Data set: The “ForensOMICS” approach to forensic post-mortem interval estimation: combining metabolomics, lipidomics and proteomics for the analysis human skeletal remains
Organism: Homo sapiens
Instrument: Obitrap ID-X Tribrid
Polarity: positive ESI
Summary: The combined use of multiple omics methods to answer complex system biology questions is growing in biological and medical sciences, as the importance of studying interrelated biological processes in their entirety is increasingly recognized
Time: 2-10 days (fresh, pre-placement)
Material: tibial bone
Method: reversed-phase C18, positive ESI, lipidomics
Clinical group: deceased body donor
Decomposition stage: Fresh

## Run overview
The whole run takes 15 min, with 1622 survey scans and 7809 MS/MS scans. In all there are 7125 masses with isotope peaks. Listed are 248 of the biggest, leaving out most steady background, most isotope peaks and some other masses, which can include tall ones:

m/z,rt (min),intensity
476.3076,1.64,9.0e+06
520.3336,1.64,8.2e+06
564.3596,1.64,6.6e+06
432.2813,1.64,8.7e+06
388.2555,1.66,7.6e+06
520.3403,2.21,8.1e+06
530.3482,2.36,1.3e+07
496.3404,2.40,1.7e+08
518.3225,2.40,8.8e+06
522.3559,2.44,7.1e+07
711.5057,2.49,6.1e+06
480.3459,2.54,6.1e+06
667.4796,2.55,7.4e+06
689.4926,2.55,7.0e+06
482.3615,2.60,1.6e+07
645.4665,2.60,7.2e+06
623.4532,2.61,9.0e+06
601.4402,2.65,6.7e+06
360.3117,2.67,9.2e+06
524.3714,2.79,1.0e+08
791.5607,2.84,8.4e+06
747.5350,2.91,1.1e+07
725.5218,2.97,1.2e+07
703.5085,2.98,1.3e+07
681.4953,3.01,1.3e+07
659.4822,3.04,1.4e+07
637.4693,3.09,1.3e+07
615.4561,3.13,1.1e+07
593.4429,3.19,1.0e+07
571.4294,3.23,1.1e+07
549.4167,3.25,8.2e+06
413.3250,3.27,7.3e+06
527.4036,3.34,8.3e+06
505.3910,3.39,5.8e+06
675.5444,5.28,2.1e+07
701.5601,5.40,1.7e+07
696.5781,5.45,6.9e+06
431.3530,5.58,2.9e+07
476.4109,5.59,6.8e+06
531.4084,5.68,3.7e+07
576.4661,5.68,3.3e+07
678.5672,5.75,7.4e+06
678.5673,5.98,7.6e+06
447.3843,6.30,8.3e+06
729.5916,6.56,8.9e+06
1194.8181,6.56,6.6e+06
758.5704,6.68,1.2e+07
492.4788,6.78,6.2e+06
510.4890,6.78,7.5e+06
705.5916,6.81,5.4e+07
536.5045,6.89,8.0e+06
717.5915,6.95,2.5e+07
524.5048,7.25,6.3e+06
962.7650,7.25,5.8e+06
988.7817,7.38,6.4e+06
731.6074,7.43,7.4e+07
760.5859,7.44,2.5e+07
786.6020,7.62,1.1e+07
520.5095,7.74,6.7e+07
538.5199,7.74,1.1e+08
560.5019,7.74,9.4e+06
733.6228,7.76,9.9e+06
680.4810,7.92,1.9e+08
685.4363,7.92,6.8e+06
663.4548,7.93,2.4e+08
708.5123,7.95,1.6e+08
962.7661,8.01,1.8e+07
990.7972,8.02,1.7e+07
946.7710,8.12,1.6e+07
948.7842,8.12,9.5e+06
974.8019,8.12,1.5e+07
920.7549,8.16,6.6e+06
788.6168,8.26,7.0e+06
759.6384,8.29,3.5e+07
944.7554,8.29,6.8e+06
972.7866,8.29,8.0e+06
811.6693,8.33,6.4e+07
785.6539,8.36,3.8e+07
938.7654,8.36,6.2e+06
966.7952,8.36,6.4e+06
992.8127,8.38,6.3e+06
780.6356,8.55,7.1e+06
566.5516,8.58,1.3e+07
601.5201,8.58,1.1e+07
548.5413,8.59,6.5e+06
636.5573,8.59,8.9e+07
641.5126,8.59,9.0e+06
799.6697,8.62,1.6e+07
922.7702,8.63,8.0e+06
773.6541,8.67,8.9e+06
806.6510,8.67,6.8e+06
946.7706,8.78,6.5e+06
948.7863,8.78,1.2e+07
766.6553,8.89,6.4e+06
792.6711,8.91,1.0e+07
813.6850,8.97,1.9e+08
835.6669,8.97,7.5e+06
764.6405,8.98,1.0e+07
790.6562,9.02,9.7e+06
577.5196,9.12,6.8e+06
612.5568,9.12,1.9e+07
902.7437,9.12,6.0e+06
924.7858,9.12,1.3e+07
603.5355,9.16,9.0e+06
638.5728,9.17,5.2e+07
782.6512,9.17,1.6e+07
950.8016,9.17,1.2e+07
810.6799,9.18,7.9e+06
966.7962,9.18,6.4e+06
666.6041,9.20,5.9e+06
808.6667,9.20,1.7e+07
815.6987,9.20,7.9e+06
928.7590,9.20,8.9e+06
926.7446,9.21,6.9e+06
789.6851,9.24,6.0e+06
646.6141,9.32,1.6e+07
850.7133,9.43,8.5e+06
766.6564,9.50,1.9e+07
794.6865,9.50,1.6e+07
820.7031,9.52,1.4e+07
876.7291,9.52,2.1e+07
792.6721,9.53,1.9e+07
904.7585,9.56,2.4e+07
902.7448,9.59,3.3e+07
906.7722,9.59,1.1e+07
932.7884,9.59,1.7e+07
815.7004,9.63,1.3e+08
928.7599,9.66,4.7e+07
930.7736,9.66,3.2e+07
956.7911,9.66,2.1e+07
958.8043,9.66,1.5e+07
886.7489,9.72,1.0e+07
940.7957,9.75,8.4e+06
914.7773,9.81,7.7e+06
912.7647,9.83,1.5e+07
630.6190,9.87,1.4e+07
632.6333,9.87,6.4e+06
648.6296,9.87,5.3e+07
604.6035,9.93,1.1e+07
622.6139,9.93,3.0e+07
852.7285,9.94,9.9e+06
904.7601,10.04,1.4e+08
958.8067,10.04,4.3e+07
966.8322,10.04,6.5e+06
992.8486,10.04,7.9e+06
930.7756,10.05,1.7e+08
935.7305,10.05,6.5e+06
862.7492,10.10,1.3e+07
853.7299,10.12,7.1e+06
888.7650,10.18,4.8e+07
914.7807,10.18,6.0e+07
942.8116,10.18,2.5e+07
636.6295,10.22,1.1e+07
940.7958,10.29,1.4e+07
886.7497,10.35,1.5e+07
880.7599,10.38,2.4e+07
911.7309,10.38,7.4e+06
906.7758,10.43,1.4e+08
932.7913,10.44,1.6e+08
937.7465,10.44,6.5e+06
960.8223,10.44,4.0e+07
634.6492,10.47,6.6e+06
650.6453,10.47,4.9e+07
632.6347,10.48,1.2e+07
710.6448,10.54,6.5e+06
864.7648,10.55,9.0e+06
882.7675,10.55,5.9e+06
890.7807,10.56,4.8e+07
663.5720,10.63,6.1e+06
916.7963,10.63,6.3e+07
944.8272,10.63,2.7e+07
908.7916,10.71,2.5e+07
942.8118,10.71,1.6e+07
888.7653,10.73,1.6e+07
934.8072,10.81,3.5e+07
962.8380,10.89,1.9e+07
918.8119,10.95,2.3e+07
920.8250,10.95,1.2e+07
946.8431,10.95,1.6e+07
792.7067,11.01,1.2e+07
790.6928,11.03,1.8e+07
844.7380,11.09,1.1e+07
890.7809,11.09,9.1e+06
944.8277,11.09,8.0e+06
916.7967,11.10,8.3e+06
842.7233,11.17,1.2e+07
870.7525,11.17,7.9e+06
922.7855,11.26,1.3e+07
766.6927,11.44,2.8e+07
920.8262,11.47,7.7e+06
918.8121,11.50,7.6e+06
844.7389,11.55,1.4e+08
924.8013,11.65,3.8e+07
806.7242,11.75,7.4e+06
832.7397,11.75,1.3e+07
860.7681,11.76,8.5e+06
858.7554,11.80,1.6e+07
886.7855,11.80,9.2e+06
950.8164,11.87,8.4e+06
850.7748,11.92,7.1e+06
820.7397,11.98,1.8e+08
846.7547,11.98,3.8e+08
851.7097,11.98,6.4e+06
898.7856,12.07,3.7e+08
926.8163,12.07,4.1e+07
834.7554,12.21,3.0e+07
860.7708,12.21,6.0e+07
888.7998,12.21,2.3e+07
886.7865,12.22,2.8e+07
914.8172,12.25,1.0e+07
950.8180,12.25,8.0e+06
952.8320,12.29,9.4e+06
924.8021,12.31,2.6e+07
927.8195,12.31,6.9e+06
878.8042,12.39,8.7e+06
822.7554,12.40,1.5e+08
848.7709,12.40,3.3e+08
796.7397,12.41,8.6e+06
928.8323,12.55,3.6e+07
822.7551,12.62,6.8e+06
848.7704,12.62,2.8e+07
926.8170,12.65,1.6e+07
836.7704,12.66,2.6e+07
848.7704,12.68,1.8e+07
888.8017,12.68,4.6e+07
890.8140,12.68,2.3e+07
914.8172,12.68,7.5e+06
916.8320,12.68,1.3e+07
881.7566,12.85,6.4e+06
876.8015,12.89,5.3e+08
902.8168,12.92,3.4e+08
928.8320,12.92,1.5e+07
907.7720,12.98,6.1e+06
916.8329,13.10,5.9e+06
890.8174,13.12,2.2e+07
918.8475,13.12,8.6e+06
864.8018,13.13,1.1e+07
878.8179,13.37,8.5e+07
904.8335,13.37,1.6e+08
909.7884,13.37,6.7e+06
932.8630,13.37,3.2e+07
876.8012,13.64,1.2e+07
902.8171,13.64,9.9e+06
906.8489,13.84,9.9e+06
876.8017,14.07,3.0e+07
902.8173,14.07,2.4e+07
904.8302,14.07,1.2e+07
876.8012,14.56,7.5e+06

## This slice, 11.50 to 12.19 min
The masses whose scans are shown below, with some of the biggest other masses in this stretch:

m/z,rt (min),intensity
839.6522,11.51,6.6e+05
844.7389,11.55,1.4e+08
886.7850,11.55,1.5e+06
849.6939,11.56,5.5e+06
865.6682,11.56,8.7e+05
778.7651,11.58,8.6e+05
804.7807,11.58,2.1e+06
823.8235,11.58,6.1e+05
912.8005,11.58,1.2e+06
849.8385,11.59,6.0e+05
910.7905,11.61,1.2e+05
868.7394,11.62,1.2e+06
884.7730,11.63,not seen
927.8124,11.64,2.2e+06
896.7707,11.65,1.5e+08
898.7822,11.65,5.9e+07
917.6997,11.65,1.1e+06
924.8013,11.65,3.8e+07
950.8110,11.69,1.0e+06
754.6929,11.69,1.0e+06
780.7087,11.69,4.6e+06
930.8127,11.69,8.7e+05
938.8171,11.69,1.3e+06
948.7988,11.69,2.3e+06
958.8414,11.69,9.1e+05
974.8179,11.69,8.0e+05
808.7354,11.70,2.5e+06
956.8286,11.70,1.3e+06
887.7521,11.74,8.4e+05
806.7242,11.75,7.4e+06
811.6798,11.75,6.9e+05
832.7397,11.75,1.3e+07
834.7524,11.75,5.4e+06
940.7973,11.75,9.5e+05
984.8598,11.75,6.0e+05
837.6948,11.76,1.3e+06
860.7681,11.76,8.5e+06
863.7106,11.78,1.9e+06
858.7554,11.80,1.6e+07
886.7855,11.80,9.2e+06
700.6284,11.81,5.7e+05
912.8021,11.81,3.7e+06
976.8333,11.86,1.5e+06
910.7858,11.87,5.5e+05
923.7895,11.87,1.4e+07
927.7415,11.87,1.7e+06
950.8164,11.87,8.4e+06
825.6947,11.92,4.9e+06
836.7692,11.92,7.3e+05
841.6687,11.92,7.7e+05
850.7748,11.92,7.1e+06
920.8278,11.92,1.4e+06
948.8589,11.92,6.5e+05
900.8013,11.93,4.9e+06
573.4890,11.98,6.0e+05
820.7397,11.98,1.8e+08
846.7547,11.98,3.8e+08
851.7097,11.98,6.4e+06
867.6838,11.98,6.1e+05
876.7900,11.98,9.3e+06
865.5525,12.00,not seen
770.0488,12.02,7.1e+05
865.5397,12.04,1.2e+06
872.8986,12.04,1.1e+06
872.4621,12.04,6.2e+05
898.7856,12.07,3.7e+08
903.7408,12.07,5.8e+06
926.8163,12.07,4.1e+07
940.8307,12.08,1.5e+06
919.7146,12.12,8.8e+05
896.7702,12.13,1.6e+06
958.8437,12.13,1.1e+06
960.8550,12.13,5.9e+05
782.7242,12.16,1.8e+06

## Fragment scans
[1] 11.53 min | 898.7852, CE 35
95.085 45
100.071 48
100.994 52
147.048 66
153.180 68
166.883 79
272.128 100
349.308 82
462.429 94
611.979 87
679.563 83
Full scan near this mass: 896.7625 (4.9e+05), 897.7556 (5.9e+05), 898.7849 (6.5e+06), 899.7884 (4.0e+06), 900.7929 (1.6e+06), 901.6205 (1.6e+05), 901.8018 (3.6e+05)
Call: Tentative composition C57H104NO6+. Much of the strong signal is not assigned to this ion.

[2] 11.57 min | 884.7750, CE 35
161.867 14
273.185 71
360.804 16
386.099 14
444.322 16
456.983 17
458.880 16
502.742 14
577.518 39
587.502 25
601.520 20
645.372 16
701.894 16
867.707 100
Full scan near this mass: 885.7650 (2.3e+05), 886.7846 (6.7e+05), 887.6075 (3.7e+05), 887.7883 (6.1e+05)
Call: Tentative composition C56H102NO6+. A better scan would help confirm this.

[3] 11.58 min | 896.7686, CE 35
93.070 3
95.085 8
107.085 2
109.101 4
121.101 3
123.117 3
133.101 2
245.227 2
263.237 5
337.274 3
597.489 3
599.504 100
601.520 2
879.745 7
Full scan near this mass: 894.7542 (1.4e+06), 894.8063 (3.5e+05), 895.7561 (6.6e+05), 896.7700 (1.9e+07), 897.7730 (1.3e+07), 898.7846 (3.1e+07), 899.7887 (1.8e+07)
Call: [M+NH4]+ of TG 54:6, C57H98O6 (rule-based lipid annotation).
Assigned peaks:
- m/z 95.085 C7H11+
- m/z 263.237 C18H31O+
- m/z 599.504 C39H67O4+
- m/z 879.745 C57H99O6+ (loss of NH3)

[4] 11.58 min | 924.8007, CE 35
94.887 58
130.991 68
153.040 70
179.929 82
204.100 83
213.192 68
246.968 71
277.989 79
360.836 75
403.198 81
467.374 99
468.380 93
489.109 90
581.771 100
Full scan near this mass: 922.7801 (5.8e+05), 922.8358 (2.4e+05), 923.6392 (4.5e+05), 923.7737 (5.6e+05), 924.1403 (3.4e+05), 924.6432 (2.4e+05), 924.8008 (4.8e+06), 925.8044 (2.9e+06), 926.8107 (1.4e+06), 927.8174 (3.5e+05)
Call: Tentative composition C59H106NO6+.

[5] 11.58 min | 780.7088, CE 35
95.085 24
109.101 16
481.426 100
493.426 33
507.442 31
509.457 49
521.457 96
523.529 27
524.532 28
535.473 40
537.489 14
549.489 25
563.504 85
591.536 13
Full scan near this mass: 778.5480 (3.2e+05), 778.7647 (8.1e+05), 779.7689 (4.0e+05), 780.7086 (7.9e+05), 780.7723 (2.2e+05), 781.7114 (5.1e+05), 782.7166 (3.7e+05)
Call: [M+NH4]+ of TG 45:1, C48H90O6 (rule-based lipid annotation).
Assigned peaks:
- m/z 95.085 C7H11+
- m/z 109.101 C8H13+
- m/z 481.426 C30H57O4+
- m/z 493.426 C31H57O4+
- m/z 507.442 C32H59O4+
- m/z 509.457 C32H61O4+
- m/z 521.457 C33H61O4+
- m/z 535.473 C34H63O4+
- m/z 537.489 C34H65O4+
- m/z 549.489 C35H65O4+
- m/z 563.504 C36H67O4+
- m/z 591.536 C38H71O4+

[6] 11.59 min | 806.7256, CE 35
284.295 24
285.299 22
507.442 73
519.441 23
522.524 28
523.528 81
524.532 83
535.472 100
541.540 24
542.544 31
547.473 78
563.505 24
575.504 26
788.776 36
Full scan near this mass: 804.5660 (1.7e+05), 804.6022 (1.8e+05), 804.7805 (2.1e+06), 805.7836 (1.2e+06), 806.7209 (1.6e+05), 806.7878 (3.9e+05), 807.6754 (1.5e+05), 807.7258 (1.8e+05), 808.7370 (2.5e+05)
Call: The ion is C50H96NO6+. (p = 0.98). Likely class: Glycerolipids.
Assigned peaks:
- m/z 284.295 C18H38NO+
- m/z 507.442 C32H59O4+
- m/z 519.441 C33H59O4+
- m/z 522.524 C34H68NO2+
- m/z 524.532 C38H68+•
- m/z 535.472 C34H63O4+
- m/z 542.544 C38H70O+•
- m/z 547.473 C35H63O4+
- m/z 563.505 C36H67O4+
- m/z 575.504 C37H67O4+

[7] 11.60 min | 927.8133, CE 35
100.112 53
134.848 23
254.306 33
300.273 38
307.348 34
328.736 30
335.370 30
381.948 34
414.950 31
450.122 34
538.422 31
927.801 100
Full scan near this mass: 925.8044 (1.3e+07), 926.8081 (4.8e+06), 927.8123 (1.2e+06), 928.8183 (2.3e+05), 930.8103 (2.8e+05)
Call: Tentative composition C58H107N2O6+. Another ion of the same compound would help confirm this.

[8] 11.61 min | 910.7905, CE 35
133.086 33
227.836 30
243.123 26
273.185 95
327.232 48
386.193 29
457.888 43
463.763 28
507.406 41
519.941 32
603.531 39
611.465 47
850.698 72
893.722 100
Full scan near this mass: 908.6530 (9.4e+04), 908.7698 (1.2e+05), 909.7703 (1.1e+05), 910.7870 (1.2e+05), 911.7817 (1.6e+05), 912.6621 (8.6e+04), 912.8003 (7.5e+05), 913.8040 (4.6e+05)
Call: Tentative composition C58H104NO6+. A better scan would help confirm this.

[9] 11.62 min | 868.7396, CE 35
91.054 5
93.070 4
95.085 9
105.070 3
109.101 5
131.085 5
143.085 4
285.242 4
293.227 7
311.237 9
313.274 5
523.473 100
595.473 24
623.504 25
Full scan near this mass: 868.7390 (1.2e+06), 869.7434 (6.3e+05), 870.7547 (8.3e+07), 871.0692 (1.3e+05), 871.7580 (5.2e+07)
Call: Lipid: TG 52:6 (C55H94O6, [M+NH4]+).
Assigned peaks:
- m/z 91.054 C7H7+
- m/z 95.085 C7H11+
- m/z 109.101 C8H13+
- m/z 131.085 C10H11+
- m/z 293.227 C22H29+
- m/z 311.237 C22H31O+
- m/z 313.274 C19H37O3+
- m/z 523.473 C33H63O4+
- m/z 595.473 C39H63O4+
- m/z 623.504 C41H67O4+

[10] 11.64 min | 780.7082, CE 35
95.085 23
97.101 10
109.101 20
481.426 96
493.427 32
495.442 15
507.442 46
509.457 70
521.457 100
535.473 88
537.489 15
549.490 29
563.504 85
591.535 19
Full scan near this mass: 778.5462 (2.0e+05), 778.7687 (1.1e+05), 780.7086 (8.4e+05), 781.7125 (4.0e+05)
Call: Lipid: TG 45:1 (C48H90O6, [M+NH4]+).
Assigned peaks:
- m/z 95.085 C7H11+
- m/z 97.101 C7H13+
- m/z 109.101 C8H13+
- m/z 481.426 C30H57O4+
- m/z 495.442 C31H59O4+
- m/z 507.442 C32H59O4+
- m/z 509.457 C32H61O4+
- m/z 521.457 C33H61O4+
- m/z 535.473 C34H63O4+
- m/z 537.489 C34H65O4+
- m/z 563.504 C36H67O4+
- m/z 591.535 C38H71O4+

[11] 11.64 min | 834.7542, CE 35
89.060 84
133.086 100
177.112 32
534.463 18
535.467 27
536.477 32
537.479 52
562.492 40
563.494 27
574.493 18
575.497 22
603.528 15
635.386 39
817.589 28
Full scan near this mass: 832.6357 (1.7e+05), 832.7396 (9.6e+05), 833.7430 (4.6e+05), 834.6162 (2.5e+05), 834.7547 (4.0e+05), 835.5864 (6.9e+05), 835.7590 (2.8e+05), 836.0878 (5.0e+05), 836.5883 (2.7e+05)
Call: Tentative composition C52H100NO6+.

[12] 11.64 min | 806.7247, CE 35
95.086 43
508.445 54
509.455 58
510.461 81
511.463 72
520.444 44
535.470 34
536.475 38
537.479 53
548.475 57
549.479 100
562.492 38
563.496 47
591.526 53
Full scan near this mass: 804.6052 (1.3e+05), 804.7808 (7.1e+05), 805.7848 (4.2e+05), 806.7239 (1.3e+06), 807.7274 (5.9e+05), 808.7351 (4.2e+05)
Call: Level 3: TG 47:2 | C50H92O6 | [M+NH4]+. Sum composition; the individual chains are not resolved.
Assigned peaks:
- m/z 95.086 C7H11+
- m/z 509.455 C32H61O4+
- m/z 535.470 C34H63O4+

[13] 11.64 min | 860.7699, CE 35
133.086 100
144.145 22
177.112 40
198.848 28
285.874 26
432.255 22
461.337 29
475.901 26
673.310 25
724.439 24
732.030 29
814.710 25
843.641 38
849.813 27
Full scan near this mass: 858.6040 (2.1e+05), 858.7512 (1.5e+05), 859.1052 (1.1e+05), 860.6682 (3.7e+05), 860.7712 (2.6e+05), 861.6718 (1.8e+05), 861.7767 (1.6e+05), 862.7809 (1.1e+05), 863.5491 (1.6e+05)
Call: Tentative composition C54H102NO6+. The spectrum may be mixed.

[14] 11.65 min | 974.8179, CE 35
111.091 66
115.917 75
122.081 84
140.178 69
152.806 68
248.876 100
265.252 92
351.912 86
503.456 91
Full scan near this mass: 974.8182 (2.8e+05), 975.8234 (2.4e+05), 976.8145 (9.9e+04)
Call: Tentative composition C63H108NO6+. Much of the strong signal is not assigned to this ion.

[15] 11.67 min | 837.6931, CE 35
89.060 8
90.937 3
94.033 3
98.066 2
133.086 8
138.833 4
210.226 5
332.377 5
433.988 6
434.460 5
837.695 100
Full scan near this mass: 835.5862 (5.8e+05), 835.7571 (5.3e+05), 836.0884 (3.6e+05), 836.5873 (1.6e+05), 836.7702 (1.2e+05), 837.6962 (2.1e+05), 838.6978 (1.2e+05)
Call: The ion is C52H94NaO6+. Another ion of the same compound would help confirm this.

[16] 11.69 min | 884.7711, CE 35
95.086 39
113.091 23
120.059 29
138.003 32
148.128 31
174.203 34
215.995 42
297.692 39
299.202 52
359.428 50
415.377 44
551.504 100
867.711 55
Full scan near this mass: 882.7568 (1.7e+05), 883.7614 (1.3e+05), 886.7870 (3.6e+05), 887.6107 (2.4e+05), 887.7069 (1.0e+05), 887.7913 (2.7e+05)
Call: Tentative composition C56H102NO6+. Much of the strong signal is not assigned to this ion.

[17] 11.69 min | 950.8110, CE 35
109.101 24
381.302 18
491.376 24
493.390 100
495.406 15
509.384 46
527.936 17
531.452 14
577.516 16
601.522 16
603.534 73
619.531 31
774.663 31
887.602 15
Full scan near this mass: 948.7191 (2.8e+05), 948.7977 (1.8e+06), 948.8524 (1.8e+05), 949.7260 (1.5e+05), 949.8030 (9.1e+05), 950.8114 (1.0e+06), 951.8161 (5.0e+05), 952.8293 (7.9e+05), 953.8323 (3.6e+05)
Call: Tentative composition C61H106NO6+. What was isolated is the M+2 isotope of that ion. (p = 0.88)

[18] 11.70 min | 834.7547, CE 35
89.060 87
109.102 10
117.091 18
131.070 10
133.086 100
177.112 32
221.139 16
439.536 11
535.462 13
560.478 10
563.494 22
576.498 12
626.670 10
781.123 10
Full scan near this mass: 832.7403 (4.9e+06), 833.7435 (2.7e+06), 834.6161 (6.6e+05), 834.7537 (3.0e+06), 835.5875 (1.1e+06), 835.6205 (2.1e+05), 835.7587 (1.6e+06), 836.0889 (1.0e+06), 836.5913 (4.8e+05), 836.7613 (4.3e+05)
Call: Tentative composition C52H100NO6+.
Assigned peaks:
- m/z 109.102 C8H13+
- m/z 117.091 C6H13O2+
- m/z 131.070 C6H11O3+
- m/z 560.478 C36H64O4+•
- m/z 576.498 C36H66NO4+

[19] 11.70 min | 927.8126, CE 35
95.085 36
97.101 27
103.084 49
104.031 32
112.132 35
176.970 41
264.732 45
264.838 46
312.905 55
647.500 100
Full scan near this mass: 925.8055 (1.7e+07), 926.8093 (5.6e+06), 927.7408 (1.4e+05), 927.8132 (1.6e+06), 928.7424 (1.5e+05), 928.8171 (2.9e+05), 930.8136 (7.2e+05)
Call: Tentative composition C58H107N2O6+. Another ion of the same compound would help confirm this.

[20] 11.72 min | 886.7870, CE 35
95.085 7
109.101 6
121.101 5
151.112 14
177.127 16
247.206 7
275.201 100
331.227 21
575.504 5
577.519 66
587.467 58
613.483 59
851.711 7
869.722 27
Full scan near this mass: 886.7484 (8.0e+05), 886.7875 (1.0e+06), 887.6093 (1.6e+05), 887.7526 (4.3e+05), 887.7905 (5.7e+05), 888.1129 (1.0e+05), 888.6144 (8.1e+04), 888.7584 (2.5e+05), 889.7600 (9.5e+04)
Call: Tentative composition C56H104NO6+.
Assigned peaks:
- m/z 95.085 C7H11+
- m/z 109.101 C8H13+
- m/z 121.101 C9H13+
- m/z 151.112 C10H15O+
- m/z 177.127 C12H17O+
- m/z 247.206 C17H27O+
- m/z 275.201 C18H27O2+
- m/z 331.227 C21H31O3+
- m/z 575.504 C37H67O4+
- m/z 577.519 C37H69O4+
- m/z 587.467 C37H63O5+

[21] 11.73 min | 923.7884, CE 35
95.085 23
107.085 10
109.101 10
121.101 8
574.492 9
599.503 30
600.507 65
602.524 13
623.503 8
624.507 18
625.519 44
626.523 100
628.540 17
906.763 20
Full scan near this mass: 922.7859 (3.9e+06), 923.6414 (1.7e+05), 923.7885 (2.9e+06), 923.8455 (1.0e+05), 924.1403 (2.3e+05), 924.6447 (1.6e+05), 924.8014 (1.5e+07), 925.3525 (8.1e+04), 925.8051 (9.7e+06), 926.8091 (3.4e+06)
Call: The ion is C59H104NO6+. What was isolated is the M+1 isotope of that ion.

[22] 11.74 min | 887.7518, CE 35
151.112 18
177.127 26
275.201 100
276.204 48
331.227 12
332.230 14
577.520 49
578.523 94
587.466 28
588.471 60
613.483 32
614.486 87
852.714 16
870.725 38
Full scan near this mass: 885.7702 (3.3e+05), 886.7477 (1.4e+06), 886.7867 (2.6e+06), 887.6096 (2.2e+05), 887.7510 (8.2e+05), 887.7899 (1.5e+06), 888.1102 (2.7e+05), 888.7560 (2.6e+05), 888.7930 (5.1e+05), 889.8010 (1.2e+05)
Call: The ion is C55H100NO7+. What was isolated is the M+1 isotope of that ion. The spectrum may be mixed.

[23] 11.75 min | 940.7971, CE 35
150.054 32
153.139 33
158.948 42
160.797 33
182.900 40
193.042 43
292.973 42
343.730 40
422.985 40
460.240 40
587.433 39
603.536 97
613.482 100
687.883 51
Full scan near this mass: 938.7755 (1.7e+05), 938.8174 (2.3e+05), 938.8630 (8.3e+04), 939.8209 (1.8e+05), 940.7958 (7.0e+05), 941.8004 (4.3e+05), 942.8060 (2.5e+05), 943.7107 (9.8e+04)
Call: Tentative composition C57H107NNaO7+. Another ion of the same compound would help confirm this. Much of the strong signal is not assigned to this ion.

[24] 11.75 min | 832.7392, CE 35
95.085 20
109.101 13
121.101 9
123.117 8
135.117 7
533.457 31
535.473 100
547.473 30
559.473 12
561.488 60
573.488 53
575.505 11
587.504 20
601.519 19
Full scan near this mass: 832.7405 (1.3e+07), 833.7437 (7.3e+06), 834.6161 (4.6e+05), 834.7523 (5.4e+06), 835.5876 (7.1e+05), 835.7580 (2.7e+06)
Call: triacylglycerol; TG 49:3; C52H94O6; [M+NH4]+. Sum composition; the individual chains are not resolved.
Assigned peaks:
- m/z 95.085 C7H11+
- m/z 109.101 C8H13+
- m/z 121.101 C9H13+
- m/z 123.117 C9H15+
- m/z 135.117 C10H15+
- m/z 533.457 C34H61O4+
- m/z 535.473 C34H63O4+
- m/z 547.473 C35H63O4+
- m/z 559.473 C36H63O4+
- m/z 561.488 C36H65O4+
- m/z 573.488 C37H65O4+
- m/z 575.505 C37H67O4+
- m/z 587.504 C38H67O4+
- m/z 601.519 C39H69O4+

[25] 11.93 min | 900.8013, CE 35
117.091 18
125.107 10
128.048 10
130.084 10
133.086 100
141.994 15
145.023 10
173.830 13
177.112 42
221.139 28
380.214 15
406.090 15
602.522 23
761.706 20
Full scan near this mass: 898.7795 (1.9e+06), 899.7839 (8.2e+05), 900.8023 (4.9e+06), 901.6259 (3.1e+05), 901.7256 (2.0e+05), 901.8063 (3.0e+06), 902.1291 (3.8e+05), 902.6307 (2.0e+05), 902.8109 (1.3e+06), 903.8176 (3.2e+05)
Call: Tentative composition C57H106NO6+. (p = 0.79).
Assigned peaks:
- m/z 117.091 C6H13O2+

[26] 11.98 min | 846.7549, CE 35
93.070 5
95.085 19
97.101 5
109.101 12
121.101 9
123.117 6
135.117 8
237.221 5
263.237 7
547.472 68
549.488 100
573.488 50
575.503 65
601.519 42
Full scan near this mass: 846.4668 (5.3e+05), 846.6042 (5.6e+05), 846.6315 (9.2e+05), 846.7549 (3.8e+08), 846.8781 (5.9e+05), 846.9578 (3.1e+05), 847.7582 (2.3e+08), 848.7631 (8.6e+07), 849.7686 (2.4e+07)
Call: [M+NH4]+ of TG 50:3, C53H96O6 (rule-based lipid annotation). Only the total of carbons and double bonds is known.
Assigned peaks:
- m/z 93.070 C7H9+
- m/z 95.085 C7H11+
- m/z 97.101 C7H13+
- m/z 109.101 C8H13+
- m/z 121.101 C9H13+
- m/z 123.117 C9H15+
- m/z 135.117 C10H15+
- m/z 237.221 C16H29O+
- m/z 263.237 C18H31O+
- m/z 547.472 C35H63O4+
- m/z 549.488 C35H65O4+
- m/z 573.488 C37H65O4+
- m/z 575.503 C37H67O4+
- m/z 601.519 C39H69O4+

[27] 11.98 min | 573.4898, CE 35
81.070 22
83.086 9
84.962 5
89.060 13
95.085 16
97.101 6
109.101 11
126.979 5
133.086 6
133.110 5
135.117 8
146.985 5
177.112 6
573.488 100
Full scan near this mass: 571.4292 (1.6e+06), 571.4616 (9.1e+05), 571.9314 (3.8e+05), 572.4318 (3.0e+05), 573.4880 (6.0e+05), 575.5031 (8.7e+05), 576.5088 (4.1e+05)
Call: Appears at about the same time as scan 26, which has this ion among its fragments, so it may be a piece formed before the scan. Going by this scan only: Tentative composition C37H65O4+. (p = 0.86).
Assigned peaks:
- m/z 81.070 C6H9+
- m/z 83.086 C6H11+
- m/z 95.085 C7H11+
- m/z 97.101 C7H13+
- m/z 109.101 C8H13+
- m/z 135.117 C10H15+
- m/z 573.488 C37H65O4+ (precursor)

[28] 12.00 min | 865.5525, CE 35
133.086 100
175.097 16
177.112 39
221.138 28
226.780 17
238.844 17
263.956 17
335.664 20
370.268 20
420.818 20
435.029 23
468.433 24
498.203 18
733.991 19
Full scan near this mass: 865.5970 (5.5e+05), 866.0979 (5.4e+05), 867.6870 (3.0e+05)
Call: Small ions: 133.086 C6H13O3+. Possible markers: 133.086 (polyethylene glycol unit).

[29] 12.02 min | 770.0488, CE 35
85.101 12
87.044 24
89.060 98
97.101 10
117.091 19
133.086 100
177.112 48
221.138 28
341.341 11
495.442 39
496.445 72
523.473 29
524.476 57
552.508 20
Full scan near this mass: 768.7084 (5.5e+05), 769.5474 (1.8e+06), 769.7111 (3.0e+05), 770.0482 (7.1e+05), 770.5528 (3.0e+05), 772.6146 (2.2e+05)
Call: Small ions: 133.086 C6H13O3+, 117.091 C6H13O2+, 97.101 C7H13+, 89.060 C4H9O2+, 87.044 C4H7O2+, 85.101 C6H13+. Possible markers: 133.086 (polyethylene glycol unit), 89.060 (polyethylene glycol unit). The spectrum may be mixed.

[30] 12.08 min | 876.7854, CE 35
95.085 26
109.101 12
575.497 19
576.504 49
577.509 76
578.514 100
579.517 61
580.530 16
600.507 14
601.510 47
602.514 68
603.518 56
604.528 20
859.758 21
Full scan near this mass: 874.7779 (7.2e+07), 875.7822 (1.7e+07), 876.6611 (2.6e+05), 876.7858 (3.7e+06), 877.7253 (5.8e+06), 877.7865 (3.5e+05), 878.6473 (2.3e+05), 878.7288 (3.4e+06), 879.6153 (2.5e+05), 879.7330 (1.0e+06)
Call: Neutral losses: NH3 to 859.758. Small ions: 109.101 C8H13+, 95.085 C7H11+.

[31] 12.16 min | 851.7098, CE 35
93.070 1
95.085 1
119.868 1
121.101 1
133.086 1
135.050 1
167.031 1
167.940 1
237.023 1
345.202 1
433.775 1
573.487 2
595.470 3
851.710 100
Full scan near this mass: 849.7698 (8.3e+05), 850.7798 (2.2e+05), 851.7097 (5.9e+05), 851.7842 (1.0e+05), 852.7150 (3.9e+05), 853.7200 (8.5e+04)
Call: Comes out with scan 26, and together they fit one molecule, C53H96O6, as [M+NH4]+ there and [M+Na]+ here. Without that clue: C55H95O6+; most likely C55H94O6 as [M+H]+. No structure assigned. A better scan would help confirm this. (p = 0.71).
Assigned peaks:
- m/z 93.070 C7H9+
- m/z 95.085 C7H11+
- m/z 121.101 C9H13+
- m/z 573.487 C37H65O4+
- m/z 595.470 C39H63O4+
- m/z 851.710 C55H95O6+ (precursor)

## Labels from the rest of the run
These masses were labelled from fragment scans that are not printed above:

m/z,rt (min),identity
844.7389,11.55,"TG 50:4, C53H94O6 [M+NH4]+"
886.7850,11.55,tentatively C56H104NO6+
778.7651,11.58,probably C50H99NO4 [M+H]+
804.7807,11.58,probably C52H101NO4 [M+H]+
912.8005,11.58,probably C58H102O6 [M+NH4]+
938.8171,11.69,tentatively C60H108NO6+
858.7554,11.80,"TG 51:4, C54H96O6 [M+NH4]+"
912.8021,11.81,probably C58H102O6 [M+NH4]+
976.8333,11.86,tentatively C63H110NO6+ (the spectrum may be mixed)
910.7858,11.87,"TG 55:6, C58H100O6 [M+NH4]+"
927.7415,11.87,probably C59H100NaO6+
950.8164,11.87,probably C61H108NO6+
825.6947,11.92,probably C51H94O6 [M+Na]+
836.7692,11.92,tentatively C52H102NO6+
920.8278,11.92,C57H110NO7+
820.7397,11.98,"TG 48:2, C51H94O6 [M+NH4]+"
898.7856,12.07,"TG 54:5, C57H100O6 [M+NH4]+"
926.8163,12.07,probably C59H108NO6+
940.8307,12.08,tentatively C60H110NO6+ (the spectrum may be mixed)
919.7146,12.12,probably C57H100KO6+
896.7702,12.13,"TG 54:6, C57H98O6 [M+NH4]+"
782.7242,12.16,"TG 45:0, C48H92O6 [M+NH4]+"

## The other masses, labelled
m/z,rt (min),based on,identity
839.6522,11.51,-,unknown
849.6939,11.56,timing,probably [M+Na]+ of the molecule that gives 844.7389 (TG 50:4)
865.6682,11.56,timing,probably [M+K]+ of the molecule that gives 844.7389 (TG 50:4)
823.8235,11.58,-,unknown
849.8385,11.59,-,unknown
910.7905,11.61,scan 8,tentatively C58H104NO6+
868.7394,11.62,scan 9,"TG 52:6, C55H94O6 [M+NH4]+"
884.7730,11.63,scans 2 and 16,"tentatively C56H102NO6+ (not in the survey scan, so doubtful)"
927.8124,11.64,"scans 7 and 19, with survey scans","probably an isotope peak of 924.8013, and not the ion that its scan alone suggests"
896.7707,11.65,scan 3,"TG 54:6, C57H98O6 [M+NH4]+"
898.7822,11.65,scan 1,tentatively C57H104NO6+ (the spectrum may be mixed)
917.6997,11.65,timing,probably [M+K]+ of the molecule that gives 896.7707 (TG 54:6)
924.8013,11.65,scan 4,tentatively C59H106NO6+
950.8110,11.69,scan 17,perhaps an isotope peak of C61H106NO6+
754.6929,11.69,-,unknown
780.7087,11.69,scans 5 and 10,"TG 45:1, C48H90O6 [M+NH4]+"
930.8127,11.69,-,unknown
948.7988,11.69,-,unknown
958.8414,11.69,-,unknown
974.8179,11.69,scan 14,tentatively C63H108NO6+ (the spectrum may be mixed)
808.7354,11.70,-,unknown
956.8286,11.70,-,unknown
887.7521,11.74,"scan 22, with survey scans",probably an isotope peak of 886.7484
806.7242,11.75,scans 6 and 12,"TG 47:2, C50H92O6 [M+NH4]+"
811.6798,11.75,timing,probably [M+Na]+ of the molecule that gives 806.7242 (TG 47:2)
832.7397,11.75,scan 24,"TG 49:3, C52H94O6 [M+NH4]+"
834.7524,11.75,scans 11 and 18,tentatively C52H100NO6+
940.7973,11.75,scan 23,tentatively C57H107NNaO7+ (the spectrum may be mixed)
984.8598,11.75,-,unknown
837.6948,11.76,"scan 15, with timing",probably [M+Na]+ of the molecule that gives 832.7397 (TG 49:3)
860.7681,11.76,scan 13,tentatively C54H102NO6+ (the spectrum may be mixed)
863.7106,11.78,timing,probably [M+Na]+ of the molecule that gives 858.7554 (TG 51:4)
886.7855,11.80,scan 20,tentatively C56H104NO6+
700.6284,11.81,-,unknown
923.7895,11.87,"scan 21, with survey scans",probably an isotope peak of 922.7862
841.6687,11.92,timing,probably [M+K]+ of the molecule that gives 825.6947 (C51H94O6)
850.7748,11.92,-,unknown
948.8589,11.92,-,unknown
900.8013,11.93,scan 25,tentatively C57H106NO6+
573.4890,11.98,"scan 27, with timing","C37H65O4+, probably an in-source fragment of the molecule that gives 846.7547 (TG 50:3)"
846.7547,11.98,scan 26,"TG 50:3, C53H96O6 [M+NH4]+"
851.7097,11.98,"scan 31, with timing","probably C55H94O6 [M+H]+, though it may just be [M+Na]+ of the molecule that gives 846.7547 (TG 50:3)"
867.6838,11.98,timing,probably [M+K]+ of the molecule that gives 846.7547 (TG 50:3)
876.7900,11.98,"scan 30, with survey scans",probably an isotope peak of 872.7702
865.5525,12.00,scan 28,unknown
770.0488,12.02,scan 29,unknown
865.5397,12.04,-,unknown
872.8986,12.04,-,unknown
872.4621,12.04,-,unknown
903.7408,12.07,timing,probably [M+Na]+ of the molecule that gives 898.7856 (TG 54:5)
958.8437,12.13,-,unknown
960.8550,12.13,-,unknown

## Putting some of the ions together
- At 11.55 min, 3 masses probably come from one molecule, TG 50:4 (C53H94O6): 844.7389 [M+NH4]+, 849.6939 [M+Na]+ and 865.6682 [M+K]+.
- At 11.65 min, 2 masses probably come from one molecule, TG 54:6 (C57H98O6): 896.7707 [M+NH4]+ and 917.6997 [M+K]+.
- At 11.75 min, 2 masses probably come from one molecule, TG 49:3 (C52H94O6): 832.7397 [M+NH4]+ and 837.6948 [M+Na]+.
- At 11.75 min, 2 masses probably come from one molecule, TG 47:2 (C50H92O6): 806.7242 [M+NH4]+ and 811.6798 [M+Na]+.
- At 11.80 min, 2 masses probably come from one molecule, TG 51:4 (C54H96O6): 858.7554 [M+NH4]+ and 863.7106 [M+Na]+.
- At 11.92 min, 2 masses probably come from one molecule, C51H94O6: 825.6947 [M+Na]+ and 841.6687 [M+K]+.
- At 11.98 min, 3 masses probably come from one molecule, TG 50:3 (C53H96O6): 846.7547 [M+NH4]+, 867.6838 [M+K]+ and 573.4890 fragment.
- At 12.07 min, 2 masses probably come from one molecule, TG 54:5 (C57H100O6): 898.7856 [M+NH4]+ and 903.7408 [M+Na]+.